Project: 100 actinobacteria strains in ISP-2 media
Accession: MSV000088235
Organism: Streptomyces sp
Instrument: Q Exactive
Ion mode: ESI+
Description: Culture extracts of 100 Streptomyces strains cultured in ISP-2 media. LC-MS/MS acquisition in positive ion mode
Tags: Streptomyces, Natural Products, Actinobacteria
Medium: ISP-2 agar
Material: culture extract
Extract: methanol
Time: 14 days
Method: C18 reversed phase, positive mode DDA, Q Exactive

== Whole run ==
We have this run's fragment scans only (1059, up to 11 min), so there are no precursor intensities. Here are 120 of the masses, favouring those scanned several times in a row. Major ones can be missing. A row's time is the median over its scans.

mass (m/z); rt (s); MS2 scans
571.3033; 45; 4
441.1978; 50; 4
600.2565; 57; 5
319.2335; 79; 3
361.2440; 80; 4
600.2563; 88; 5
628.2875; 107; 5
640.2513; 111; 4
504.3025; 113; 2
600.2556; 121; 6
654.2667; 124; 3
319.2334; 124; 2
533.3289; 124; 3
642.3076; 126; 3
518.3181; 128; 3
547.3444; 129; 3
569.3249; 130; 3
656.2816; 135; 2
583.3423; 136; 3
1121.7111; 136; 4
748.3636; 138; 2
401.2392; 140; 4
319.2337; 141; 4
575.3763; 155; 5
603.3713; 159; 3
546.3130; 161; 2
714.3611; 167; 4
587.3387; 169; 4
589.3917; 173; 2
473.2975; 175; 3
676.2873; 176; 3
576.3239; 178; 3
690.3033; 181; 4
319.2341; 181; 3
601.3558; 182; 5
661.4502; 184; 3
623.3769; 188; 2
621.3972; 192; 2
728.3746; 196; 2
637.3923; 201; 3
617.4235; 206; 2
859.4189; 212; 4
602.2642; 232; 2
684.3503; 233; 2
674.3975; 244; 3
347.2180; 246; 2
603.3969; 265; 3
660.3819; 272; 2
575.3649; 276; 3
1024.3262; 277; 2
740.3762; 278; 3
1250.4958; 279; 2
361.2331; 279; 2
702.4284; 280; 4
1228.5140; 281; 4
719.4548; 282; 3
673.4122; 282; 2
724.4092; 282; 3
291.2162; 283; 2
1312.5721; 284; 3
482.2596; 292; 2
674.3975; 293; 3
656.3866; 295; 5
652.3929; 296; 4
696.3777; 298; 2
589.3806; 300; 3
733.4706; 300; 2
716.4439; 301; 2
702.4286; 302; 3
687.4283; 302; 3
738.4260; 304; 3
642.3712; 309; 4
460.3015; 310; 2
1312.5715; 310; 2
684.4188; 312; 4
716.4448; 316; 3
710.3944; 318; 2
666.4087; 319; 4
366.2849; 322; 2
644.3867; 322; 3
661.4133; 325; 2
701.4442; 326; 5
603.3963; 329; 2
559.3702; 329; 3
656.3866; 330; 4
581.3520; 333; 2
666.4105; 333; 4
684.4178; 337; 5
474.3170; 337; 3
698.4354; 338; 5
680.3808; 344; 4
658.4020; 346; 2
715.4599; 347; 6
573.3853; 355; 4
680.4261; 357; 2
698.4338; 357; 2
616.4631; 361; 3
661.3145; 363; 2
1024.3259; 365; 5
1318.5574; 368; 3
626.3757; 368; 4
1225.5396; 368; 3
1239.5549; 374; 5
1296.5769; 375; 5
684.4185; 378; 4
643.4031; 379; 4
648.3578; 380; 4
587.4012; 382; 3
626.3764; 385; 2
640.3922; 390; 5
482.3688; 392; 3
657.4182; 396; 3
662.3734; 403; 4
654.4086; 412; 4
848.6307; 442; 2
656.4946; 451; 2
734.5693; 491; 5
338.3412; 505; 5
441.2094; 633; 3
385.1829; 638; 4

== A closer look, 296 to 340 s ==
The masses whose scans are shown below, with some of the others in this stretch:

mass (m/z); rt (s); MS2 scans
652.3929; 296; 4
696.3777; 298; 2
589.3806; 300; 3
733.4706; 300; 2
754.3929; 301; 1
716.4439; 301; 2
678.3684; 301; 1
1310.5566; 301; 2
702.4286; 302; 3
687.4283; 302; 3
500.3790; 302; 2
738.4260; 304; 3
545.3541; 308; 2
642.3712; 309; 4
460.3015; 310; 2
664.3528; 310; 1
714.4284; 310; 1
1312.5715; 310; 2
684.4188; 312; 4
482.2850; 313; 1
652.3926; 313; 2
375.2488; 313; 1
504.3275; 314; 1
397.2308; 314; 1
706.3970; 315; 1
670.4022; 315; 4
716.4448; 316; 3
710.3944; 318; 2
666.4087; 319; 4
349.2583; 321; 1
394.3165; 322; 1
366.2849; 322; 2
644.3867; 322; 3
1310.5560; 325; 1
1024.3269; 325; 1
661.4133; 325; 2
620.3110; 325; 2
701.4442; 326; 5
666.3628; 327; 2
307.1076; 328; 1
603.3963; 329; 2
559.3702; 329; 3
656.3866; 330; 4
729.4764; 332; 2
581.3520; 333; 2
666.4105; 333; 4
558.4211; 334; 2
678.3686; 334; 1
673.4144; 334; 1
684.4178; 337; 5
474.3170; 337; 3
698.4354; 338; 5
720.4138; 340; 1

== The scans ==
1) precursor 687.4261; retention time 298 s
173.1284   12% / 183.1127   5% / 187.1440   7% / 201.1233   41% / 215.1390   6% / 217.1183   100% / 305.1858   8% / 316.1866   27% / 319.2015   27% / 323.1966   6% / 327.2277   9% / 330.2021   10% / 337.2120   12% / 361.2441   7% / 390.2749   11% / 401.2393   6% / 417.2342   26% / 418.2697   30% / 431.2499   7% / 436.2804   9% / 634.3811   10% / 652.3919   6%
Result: Ion C32H59N6O10+, likely [M+NH4]+ of C32H55N5O10; structure open. Confidence 0.98. Likely class: Peptidomimetics.
Peak assignments:
m/z 652.3919 C32H54N5O9+ loss of H2O + NH3
m/z 634.3811 C32H52N5O8+ loss of 2 H2O + NH3
m/z 436.2804 C23H38N3O5+
m/z 431.2499 C19H35N4O7+
m/z 418.2697 C23H36N3O4+
m/z 417.2342 C18H33N4O7+
m/z 390.2749 C22H36N3O3+
m/z 361.2441 C16H33N4O5+
m/z 330.2021 C15H28N3O5+
m/z 319.2015 C18H27N2O3+
m/z 316.1866 C14H26N3O5+
m/z 305.1858 C17H25N2O3+
m/z 217.1183 C9H17N2O4+
m/z 215.1390 C10H19N2O3+
m/z 187.1440 C9H19N2O2+
m/z 183.1127 C9H15N2O2+
m/z 173.1284 C8H17N2O2+

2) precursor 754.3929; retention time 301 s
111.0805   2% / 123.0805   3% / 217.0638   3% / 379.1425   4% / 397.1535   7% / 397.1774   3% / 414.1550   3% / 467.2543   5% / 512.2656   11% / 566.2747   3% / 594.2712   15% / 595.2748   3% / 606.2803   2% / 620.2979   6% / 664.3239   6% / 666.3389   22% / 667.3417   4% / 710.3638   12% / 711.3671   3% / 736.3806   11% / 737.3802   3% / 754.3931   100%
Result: Neutral losses: H2O to 736.3806. Small ions: 123.0805 C8H11O+, 111.0805 C7H11O+. Tentative formulas, best first: C43H57NNaO9+ 0.33.

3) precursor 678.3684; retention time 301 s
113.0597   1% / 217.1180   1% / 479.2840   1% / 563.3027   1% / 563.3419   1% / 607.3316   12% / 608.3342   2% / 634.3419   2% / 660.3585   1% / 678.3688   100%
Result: Ion C31H53N5NaO10+, likely [M+Na]+ of C31H53N5O10; structure open. This ion alone may not settle the call. Confidence 0.79.
Peak assignments:
m/z 678.3688 C31H53N5NaO10+ (precursor)
m/z 660.3585 C31H51N5NaO9+ loss of H2O
m/z 563.3027 C26H44N4NaO8+
m/z 217.1180 C9H17N2O4+
m/z 113.0597 C6H9O2+

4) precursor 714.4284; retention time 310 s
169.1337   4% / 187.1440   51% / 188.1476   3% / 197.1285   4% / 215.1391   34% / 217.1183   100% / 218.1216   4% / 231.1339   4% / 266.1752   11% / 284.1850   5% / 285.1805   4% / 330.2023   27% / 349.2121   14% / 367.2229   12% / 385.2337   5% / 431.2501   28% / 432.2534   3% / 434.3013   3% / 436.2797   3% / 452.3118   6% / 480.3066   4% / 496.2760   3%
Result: Unknown.

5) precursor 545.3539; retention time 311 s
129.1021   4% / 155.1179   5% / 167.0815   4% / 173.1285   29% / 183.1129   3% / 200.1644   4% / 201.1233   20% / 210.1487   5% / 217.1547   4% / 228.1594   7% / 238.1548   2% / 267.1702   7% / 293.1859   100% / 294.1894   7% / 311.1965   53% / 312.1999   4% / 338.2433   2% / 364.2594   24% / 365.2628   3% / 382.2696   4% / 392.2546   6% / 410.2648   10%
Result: Ion C26H49N4O8+, likely [M+H]+ of C26H48N4O8; structure open. Confidence 0.95.
Candidates for C26H48N4O8 [M+H]+, with the chance of each:
CCCCCCCC(=O)NC(C(=O)NC(C(=O)NC(C(=O)NC(C(=O)O)C(C)C)C(C)C)C(C)O)C(C)O (in silico): 12%
something else: 88%
Peak assignments:
m/z 410.2648 C21H36N3O5+
m/z 364.2594 C20H34N3O3+
m/z 311.1965 C16H27N2O4+
m/z 293.1859 C16H25N2O3+
m/z 267.1702 C14H23N2O3+
m/z 228.1594 C12H22NO3+
m/z 210.1487 C12H20NO2+
m/z 200.1644 C11H22NO2+
m/z 173.1285 C8H17N2O2+
m/z 155.1179 C8H15N2O+

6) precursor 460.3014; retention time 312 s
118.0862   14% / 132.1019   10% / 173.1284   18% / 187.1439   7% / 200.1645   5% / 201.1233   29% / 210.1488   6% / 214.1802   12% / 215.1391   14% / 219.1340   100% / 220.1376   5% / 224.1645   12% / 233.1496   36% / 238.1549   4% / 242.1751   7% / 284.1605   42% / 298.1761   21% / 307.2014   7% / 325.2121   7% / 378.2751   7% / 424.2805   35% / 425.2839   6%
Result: Best ion formula, uncertain: C22H42N3O7+. Confidence 0.84.
Peak assignments:
m/z 424.2805 C22H38N3O5+ loss of 2 H2O
m/z 378.2751 C21H36N3O3+
m/z 325.2121 C17H29N2O4+
m/z 298.1761 C14H24N3O4+
m/z 284.1605 C13H22N3O4+
m/z 242.1751 C13H24NO3+
m/z 238.1549 C12H20N3O2+
m/z 233.1496 C10H21N2O4+
m/z 224.1645 C13H22NO2+
m/z 219.1340 C9H19N2O4+
m/z 215.1391 C10H19N2O3+
m/z 214.1802 C12H24NO2+
m/z 210.1488 C12H20NO2+
m/z 200.1645 C11H22NO2+
m/z 187.1439 C9H19N2O2+
m/z 173.1284 C8H17N2O2+
m/z 132.1019 C6H14NO2+
m/z 118.0862 C5H12NO2+

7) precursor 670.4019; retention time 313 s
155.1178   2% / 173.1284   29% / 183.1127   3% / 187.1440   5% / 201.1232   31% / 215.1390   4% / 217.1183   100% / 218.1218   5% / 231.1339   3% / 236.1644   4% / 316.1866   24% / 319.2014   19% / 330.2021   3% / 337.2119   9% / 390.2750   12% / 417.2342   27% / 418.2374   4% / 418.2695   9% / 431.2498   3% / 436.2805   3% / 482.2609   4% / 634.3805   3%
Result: Best ion formula, uncertain: C32H56N5O10+. A better scan would help confirm this. Confidence 0.73.
Peak assignments:
m/z 418.2695 C23H36N3O4+
m/z 417.2342 C18H33N4O7+
m/z 390.2750 C22H36N3O3+
m/z 337.2119 C18H29N2O4+
m/z 319.2014 C18H27N2O3+
m/z 316.1866 C14H26N3O5+
m/z 236.1644 C14H22NO2+
m/z 217.1183 C9H17N2O4+
m/z 215.1390 C10H19N2O3+
m/z 187.1440 C9H19N2O2+
m/z 173.1284 C8H17N2O2+

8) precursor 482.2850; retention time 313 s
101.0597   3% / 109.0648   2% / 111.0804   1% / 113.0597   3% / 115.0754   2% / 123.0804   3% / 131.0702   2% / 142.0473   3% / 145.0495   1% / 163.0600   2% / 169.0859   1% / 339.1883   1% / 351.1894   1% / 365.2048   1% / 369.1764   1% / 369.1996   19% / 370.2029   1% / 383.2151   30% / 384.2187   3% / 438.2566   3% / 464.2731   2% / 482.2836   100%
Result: Best ion formula, uncertain: C22H41N3NaO7+. This ion alone may not settle the call. Confidence 0.78.
Peak assignments:
m/z 482.2836 C22H41N3NaO7+ (precursor)
m/z 464.2731 C22H39N3NaO6+ loss of H2O
m/z 438.2566 C20H37N3NaO6+ loss of C2H4O
m/z 383.2151 C17H32N2NaO6+ loss of C5H9NO
m/z 369.1996 C16H30N2NaO6+
m/z 365.2048 C17H30N2NaO5+
m/z 339.1883 C15H28N2NaO5+
m/z 163.0600 C6H11O5+
m/z 142.0473 C4H9NNaO3+
m/z 131.0702 C6H11O3+
m/z 123.0804 C8H11O+
m/z 115.0754 C6H11O2+
m/z 113.0597 C6H9O2+
m/z 111.0804 C7H11O+
m/z 109.0648 C7H9O+
m/z 101.0597 C5H9O2+

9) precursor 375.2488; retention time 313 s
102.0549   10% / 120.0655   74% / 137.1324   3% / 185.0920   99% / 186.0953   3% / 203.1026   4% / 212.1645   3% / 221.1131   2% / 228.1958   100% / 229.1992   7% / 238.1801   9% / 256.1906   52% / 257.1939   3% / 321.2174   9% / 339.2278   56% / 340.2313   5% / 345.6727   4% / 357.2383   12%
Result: Ion C18H35N2O6+, likely [M+H]+ of C18H34N2O6; structure open. Confidence 1.00. Likely class: Carboxylic acids and derivatives.
Candidates for C18H34N2O6 [M+H]+, with the chance of each:
CCCCCCCCCC(=O)NC(C(=O)NC(C(=O)O)C(C)O)C(C)O (in silico): 23%
something else: 77%
Peak assignments:
m/z 357.2383 C18H33N2O5+ loss of H2O
m/z 339.2278 C18H31N2O4+ loss of 2 H2O
m/z 321.2174 C18H29N2O3+ loss of 3 H2O
m/z 256.1906 C14H26NO3+
m/z 238.1801 C14H24NO2+
m/z 228.1958 C13H26NO2+
m/z 185.0920 C8H13N2O3+
m/z 120.0655 C4H10NO3+
m/z 102.0549 C4H8NO2+

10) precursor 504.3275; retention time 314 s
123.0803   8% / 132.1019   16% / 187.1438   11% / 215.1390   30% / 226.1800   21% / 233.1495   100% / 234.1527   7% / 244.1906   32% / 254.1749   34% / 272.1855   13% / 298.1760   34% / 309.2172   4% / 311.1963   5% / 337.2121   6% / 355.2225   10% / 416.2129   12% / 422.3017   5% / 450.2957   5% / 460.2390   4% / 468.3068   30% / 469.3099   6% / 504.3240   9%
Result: Best ion formula, uncertain: C24H46N3O8+. Confidence 0.83.
Peak assignments:
m/z 504.3240 C24H46N3O8+ (precursor)
m/z 468.3068 C24H42N3O6+ loss of 2 H2O
m/z 450.2957 C24H40N3O5+ loss of 3 H2O
m/z 422.3017 C23H40N3O4+
m/z 355.2225 C18H31N2O5+
m/z 311.1963 C16H27N2O4+
m/z 309.2172 C17H29N2O3+
m/z 298.1760 C14H24N3O4+
m/z 272.1855 C14H26NO4+
m/z 254.1749 C14H24NO3+
m/z 244.1906 C13H26NO3+
m/z 233.1495 C10H21N2O4+
m/z 226.1800 C13H24NO2+
m/z 215.1390 C10H19N2O3+
m/z 187.1438 C9H19N2O2+
m/z 132.1019 C6H14NO2+
m/z 123.0803 C8H11O+

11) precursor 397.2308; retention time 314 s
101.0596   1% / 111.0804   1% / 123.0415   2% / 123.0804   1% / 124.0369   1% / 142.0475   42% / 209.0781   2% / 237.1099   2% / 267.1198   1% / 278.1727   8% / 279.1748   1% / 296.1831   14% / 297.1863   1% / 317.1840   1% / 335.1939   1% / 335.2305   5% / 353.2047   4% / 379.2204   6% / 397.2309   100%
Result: Comes out with scan 9, and the two masses fit one molecule, C18H34N2O6, as [M+H]+ there and [M+Na]+ here. That would make the ion C18H34N2NaO6+.
Candidates for C18H34N2O6 [M+Na]+, with the chance of each:
CCCCCCCCCC(=O)NC(C(=O)NC(C(=O)O)C(C)O)C(C)O (in silico): 19%
something else: 81%
Peak assignments:
m/z 397.2309 C18H34N2NaO6+ (precursor)
m/z 379.2204 C18H32N2NaO5+ loss of H2O
m/z 353.2047 C16H30N2NaO5+ loss of C2H4O
m/z 335.2305 C17H32N2NaO3+ loss of CH2O3
m/z 296.1831 C14H27NNaO4+
m/z 278.1727 C14H25NNaO3+
m/z 209.0781 C9H14NaO4+
m/z 142.0475 C4H9NNaO3+
m/z 123.0415 C5H8NaO2+

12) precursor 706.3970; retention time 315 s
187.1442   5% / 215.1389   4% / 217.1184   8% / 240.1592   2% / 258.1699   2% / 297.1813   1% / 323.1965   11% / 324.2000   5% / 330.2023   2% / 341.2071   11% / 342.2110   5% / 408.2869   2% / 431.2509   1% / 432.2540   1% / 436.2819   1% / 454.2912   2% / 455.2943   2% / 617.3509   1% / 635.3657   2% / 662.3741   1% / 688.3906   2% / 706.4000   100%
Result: Ion C33H57N5NaO10+, likely [M+Na]+ of C33H57N5O10; structure open. This ion alone may not settle the call. Confidence 0.72.
Peak assignments:
m/z 706.4000 C33H57N5NaO10+ (precursor)
m/z 688.3906 C33H55N5NaO9+ loss of H2O
m/z 617.3509 C30H50N4NaO8+ loss of C3H7NO2
m/z 432.2540 C16H38N3O10+
m/z 330.2023 C15H28N3O5+
m/z 323.1965 C17H27N2O4+
m/z 240.1592 C13H22NO3+
m/z 217.1184 C9H17N2O4+
m/z 215.1389 C10H19N2O3+
m/z 187.1442 C9H19N2O2+

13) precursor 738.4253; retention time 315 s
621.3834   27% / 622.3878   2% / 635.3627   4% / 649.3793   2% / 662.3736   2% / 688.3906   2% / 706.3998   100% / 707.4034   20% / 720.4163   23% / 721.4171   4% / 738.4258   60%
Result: Level 4: C46H54F3N3O2 | [M+H]+.
Peak assignments:
m/z 738.4258 C46H55F3N3O2+ (precursor)
m/z 720.4163 C46H53F3N3O+ loss of H2O
m/z 706.3998 C45H51F3N3O+ loss of CH4O
m/z 635.3627 C42H46F3N2+

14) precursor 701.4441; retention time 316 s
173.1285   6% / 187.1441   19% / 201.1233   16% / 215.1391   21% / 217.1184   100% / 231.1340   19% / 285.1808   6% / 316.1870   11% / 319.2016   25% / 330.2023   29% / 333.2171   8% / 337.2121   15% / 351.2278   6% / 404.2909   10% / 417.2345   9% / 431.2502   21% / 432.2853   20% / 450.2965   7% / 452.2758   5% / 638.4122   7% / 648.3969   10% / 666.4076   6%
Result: Best ion formula, uncertain: C33H61N6O10+. This ion alone may not settle the call. Confidence 0.67.
Peak assignments:
m/z 666.4076 C33H56N5O9+ loss of H2O + NH3
m/z 648.3969 C33H54N5O8+ loss of 2 H2O + NH3
m/z 638.4122 C32H56N5O8+ loss of CH5NO2
m/z 452.2758 C23H38N3O6+
m/z 450.2965 C24H40N3O5+
m/z 432.2853 C24H38N3O4+
m/z 431.2502 C19H35N4O7+
m/z 417.2345 C18H33N4O7+
m/z 404.2909 C23H38N3O3+
m/z 333.2171 C19H29N2O3+
m/z 330.2023 C15H28N3O5+
m/z 319.2016 C18H27N2O3+
m/z 316.1870 C14H26N3O5+
m/z 285.1808 C14H25N2O4+
m/z 231.1340 C10H19N2O4+
m/z 217.1184 C9H17N2O4+
m/z 215.1391 C10H19N2O3+
m/z 187.1441 C9H19N2O2+
m/z 173.1285 C8H17N2O2+

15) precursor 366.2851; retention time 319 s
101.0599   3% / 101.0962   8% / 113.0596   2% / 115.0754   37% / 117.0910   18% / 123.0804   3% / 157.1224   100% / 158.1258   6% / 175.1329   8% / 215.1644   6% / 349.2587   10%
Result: Ion C18H40NO6+, likely [M+NH4]+ of C18H36O6; structure open. Confidence 0.99.
Candidates for C18H36O6 [M+NH4]+, with the chance of each:
1,5,9,13,17,21-hexaoxacyclotetracosane, C1COCCCOCCCOCCCOCCCOCCCOC1: 8%
CC1COC(C)COC(C)COC(C)COC(C)COC(C)CO1: 8%
something else: 84%
Peak assignments:
m/z 349.2587 C18H37O6+ loss of NH3
m/z 175.1329 C9H19O3+
m/z 157.1224 C9H17O2+
m/z 117.0910 C6H13O2+
m/z 115.0754 C6H11O2+
m/z 101.0962 C6H13O+

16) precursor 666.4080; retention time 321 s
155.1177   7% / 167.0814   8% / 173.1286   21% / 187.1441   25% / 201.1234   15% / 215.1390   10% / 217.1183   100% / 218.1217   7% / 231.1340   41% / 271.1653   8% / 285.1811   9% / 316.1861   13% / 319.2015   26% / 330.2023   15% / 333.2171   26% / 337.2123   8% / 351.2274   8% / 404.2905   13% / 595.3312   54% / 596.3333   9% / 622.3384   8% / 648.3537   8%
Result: Best ion formula, uncertain: C33H56N5O9+. This ion alone may not settle the call. Confidence 0.77.
Peak assignments:
m/z 595.3312 C29H47N4O9+ loss of C4H9N
m/z 404.2905 C23H38N3O3+
m/z 351.2274 C19H31N2O4+
m/z 337.2123 C18H29N2O4+
m/z 333.2171 C19H29N2O3+
m/z 330.2023 C15H28N3O5+
m/z 319.2015 C18H27N2O3+
m/z 316.1861 C14H26N3O5+
m/z 285.1811 C14H25N2O4+
m/z 271.1653 C13H23N2O4+
m/z 231.1340 C10H19N2O4+
m/z 217.1183 C9H17N2O4+
m/z 215.1390 C10H19N2O3+
m/z 187.1441 C9H19N2O2+
m/z 173.1286 C8H17N2O2+
m/z 167.0814 C8H11N2O2+
m/z 155.1177 C8H15N2O+

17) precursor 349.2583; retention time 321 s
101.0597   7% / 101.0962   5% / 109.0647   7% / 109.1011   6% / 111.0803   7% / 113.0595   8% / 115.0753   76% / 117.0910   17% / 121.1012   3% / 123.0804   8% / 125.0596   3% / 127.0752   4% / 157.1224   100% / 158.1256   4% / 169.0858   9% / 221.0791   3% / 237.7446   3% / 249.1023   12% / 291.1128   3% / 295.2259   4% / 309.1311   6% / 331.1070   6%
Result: Appears at about the same time as scan 15, and the two masses fit one molecule, C18H36O6, as [M+NH4]+ there and [M+H]+ here. So this ion is probably C18H37O6+.
Peak assignments:
m/z 295.2259 C18H31O3+ loss of 3 H2O
m/z 169.0858 C9H13O3+
m/z 157.1224 C9H17O2+
m/z 127.0752 C7H11O2+
m/z 123.0804 C8H11O+
m/z 117.0910 C6H13O2+
m/z 115.0753 C6H11O2+
m/z 113.0595 C6H9O2+
m/z 111.0803 C7H11O+
m/z 109.1011 C8H13+
m/z 109.0647 C7H9O+
m/z 101.0962 C6H13O+
m/z 101.0597 C5H9O2+

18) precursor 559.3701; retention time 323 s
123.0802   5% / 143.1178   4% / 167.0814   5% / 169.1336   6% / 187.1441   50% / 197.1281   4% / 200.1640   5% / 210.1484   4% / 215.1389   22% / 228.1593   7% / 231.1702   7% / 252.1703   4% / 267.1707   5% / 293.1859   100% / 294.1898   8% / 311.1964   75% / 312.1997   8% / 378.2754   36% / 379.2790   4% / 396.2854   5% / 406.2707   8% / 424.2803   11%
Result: Ion formula C27H51N4O8+; adduct and structure open. Confidence 0.95.
Peak assignments:
m/z 424.2803 C22H38N3O5+
m/z 396.2854 C21H38N3O4+
m/z 378.2754 C21H36N3O3+
m/z 311.1964 C16H27N2O4+
m/z 293.1859 C16H25N2O3+
m/z 267.1707 C14H23N2O3+
m/z 231.1702 C11H23N2O3+
m/z 228.1593 C12H22NO3+
m/z 215.1389 C10H19N2O3+
m/z 210.1484 C12H20NO2+
m/z 200.1640 C11H22NO2+
m/z 187.1441 C9H19N2O2+
m/z 169.1336 C9H17N2O+
m/z 167.0814 C8H11N2O2+
m/z 143.1178 C7H15N2O+
m/z 123.0802 C8H11O+

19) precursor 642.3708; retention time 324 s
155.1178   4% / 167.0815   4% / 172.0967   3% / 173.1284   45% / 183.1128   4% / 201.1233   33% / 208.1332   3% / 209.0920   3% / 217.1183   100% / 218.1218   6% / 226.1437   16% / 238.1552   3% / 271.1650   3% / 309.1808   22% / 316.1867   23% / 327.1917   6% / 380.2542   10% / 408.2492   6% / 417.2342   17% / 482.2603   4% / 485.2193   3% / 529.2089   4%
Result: Small ions: 173.1284 C8H17N2O2+. Tentative formulas, best first: C30H52N5O10+ 0.16.

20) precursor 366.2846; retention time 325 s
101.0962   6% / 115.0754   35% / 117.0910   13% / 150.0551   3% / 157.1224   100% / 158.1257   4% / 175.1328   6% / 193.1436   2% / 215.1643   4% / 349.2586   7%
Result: Ion C18H40NO6+, likely [M+NH4]+ of C18H36O6; structure open. Confidence 0.99.
Candidates for C18H36O6 [M+NH4]+, with the chance of each:
1,5,9,13,17,21-hexaoxacyclotetracosane, C1COCCCOCCCOCCCOCCCOCCCOC1: 8%
CC1COC(C)COC(C)COC(C)COC(C)COC(C)CO1: 8%
something else: 84%
Peak assignments:
m/z 349.2586 C18H37O6+ loss of NH3
m/z 175.1328 C9H19O3+
m/z 157.1224 C9H17O2+
m/z 117.0910 C6H13O2+
m/z 115.0754 C6H11O2+
m/z 101.0962 C6H13O+

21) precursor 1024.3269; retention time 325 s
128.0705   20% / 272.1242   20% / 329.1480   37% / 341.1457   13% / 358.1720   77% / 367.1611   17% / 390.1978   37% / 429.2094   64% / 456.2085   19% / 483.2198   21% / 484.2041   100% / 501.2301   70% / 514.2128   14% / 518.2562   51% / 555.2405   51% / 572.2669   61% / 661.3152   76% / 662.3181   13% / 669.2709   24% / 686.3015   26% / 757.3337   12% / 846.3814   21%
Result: Small ions: 128.0705 C6H10NO2+.

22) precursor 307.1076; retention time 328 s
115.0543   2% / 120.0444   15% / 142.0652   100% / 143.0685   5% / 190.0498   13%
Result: Ion C18H15N2O3+, likely [M+H]+ of C18H14N2O3; structure open. Confidence 0.79.
Peak assignments:
m/z 190.0498 C10H8NO3+
m/z 142.0652 C10H8N+
m/z 120.0444 C7H6NO+

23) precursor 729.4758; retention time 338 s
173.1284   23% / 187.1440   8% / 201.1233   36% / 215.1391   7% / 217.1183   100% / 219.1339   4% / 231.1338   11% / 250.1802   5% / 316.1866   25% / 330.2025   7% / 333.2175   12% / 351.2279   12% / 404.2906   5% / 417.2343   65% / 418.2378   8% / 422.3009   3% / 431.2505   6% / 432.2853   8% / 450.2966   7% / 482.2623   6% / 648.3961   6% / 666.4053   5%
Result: Small ions: 173.1284 C8H17N2O2+. Tentative formulas, best first: C35H65N6O10+ 0.09.

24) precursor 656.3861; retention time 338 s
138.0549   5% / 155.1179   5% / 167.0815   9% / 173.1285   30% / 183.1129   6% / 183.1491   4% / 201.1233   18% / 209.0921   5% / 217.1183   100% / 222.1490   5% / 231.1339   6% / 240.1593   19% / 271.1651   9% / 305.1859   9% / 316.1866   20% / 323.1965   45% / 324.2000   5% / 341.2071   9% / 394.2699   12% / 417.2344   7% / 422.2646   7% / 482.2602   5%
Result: Ion C31H54N5O10+, likely [M+H]+ of C31H53N5O10; structure open. Confidence 0.85.
Peak assignments:
m/z 482.2602 C22H36N5O7+
m/z 422.2646 C22H36N3O5+
m/z 417.2344 C18H33N4O7+
m/z 394.2699 C21H36N3O4+
m/z 341.2071 C17H29N2O5+
m/z 323.1965 C17H27N2O4+
m/z 316.1866 C14H26N3O5+
m/z 305.1859 C17H25N2O3+
m/z 271.1651 C13H23N2O4+
m/z 240.1593 C13H22NO3+
m/z 231.1339 C10H19N2O4+
m/z 222.1490 C13H20NO2+
m/z 217.1183 C9H17N2O4+
m/z 209.0921 C10H13N2O3+
m/z 183.1491 C10H19N2O+
m/z 183.1129 C9H15N2O2+
m/z 173.1285 C8H17N2O2+
m/z 167.0815 C8H11N2O2+
m/z 155.1179 C8H15N2O+
m/z 138.0549 C7H8NO2+

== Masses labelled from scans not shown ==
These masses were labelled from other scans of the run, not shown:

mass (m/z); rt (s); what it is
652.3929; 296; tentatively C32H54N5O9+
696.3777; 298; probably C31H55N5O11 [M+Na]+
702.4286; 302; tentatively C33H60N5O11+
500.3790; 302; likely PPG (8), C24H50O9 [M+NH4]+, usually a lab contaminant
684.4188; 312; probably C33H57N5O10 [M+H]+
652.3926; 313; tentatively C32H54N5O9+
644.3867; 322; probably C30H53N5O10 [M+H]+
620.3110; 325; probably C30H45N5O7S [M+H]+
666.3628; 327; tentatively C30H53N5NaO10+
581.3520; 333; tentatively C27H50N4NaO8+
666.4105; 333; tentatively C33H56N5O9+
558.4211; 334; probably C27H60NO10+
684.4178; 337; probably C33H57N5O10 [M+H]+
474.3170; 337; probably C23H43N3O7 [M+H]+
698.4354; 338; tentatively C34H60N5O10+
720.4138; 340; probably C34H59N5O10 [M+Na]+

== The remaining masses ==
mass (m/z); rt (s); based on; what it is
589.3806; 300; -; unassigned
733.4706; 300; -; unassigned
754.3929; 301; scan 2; unassigned
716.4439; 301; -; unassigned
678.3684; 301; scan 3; probably C31H53N5O10 [M+Na]+
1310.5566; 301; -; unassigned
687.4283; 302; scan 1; probably C32H55N5O10 [M+NH4]+
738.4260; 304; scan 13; probably C46H54F3N3O2 [M+H]+
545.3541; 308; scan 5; probably C26H48N4O8 [M+H]+
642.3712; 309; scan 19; unassigned
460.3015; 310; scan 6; tentatively C22H42N3O7+
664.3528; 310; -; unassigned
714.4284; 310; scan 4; unassigned
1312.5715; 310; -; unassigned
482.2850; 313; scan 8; tentatively C22H41N3NaO7+
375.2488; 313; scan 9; probably C18H34N2O6 [M+H]+
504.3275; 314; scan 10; tentatively C24H46N3O8+
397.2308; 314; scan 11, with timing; probably [M+Na]+ of the molecule that gives 375.2488 (C18H34N2O6)
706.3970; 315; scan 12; probably C33H57N5O10 [M+Na]+
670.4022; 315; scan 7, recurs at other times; tentatively C32H56N5O10+ (perhaps background, or a peak's tail)
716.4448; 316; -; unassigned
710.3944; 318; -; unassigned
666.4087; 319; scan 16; tentatively C33H56N5O9+
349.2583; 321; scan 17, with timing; probably [M+H]+ of the molecule that gives 366.2849 (C18H36O6)
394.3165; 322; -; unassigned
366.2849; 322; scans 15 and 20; probably C18H36O6 [M+NH4]+
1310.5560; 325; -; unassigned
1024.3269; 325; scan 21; unassigned
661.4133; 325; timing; probably [M+NH4]+ of the molecule that gives 644.3867 (C30H53N5O10)
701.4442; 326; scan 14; tentatively C33H61N6O10+
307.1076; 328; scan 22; probably C18H14N2O3 [M+H]+
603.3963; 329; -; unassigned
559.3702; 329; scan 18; C27H51N4O8+
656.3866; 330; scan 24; probably C31H53N5O10 [M+H]+
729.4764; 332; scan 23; unassigned
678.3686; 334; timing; probably [M+Na]+ of the molecule that gives 656.3866 (C31H53N5O10)
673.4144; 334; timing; probably [M+NH4]+ of the molecule that gives 656.3866 (C31H53N5O10)

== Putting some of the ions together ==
- At 313 s, 2 masses probably come from one molecule, C18H34N2O6: 375.2488 [M+H]+ and 397.2308 [M+Na]+.
- At 322 s, 2 masses probably come from one molecule, C18H36O6: 366.2849 [M+NH4]+ and 349.2583 [M+H]+.
- At 322 s, 2 masses probably come from one molecule, C30H53N5O10: 644.3867 [M+H]+ and 661.4133 [M+NH4]+.
- At 330 s, 3 masses probably come from one molecule, C31H53N5O10: 656.3866 [M+H]+, 678.3686 [M+Na]+ and 673.4144 [M+NH4]+.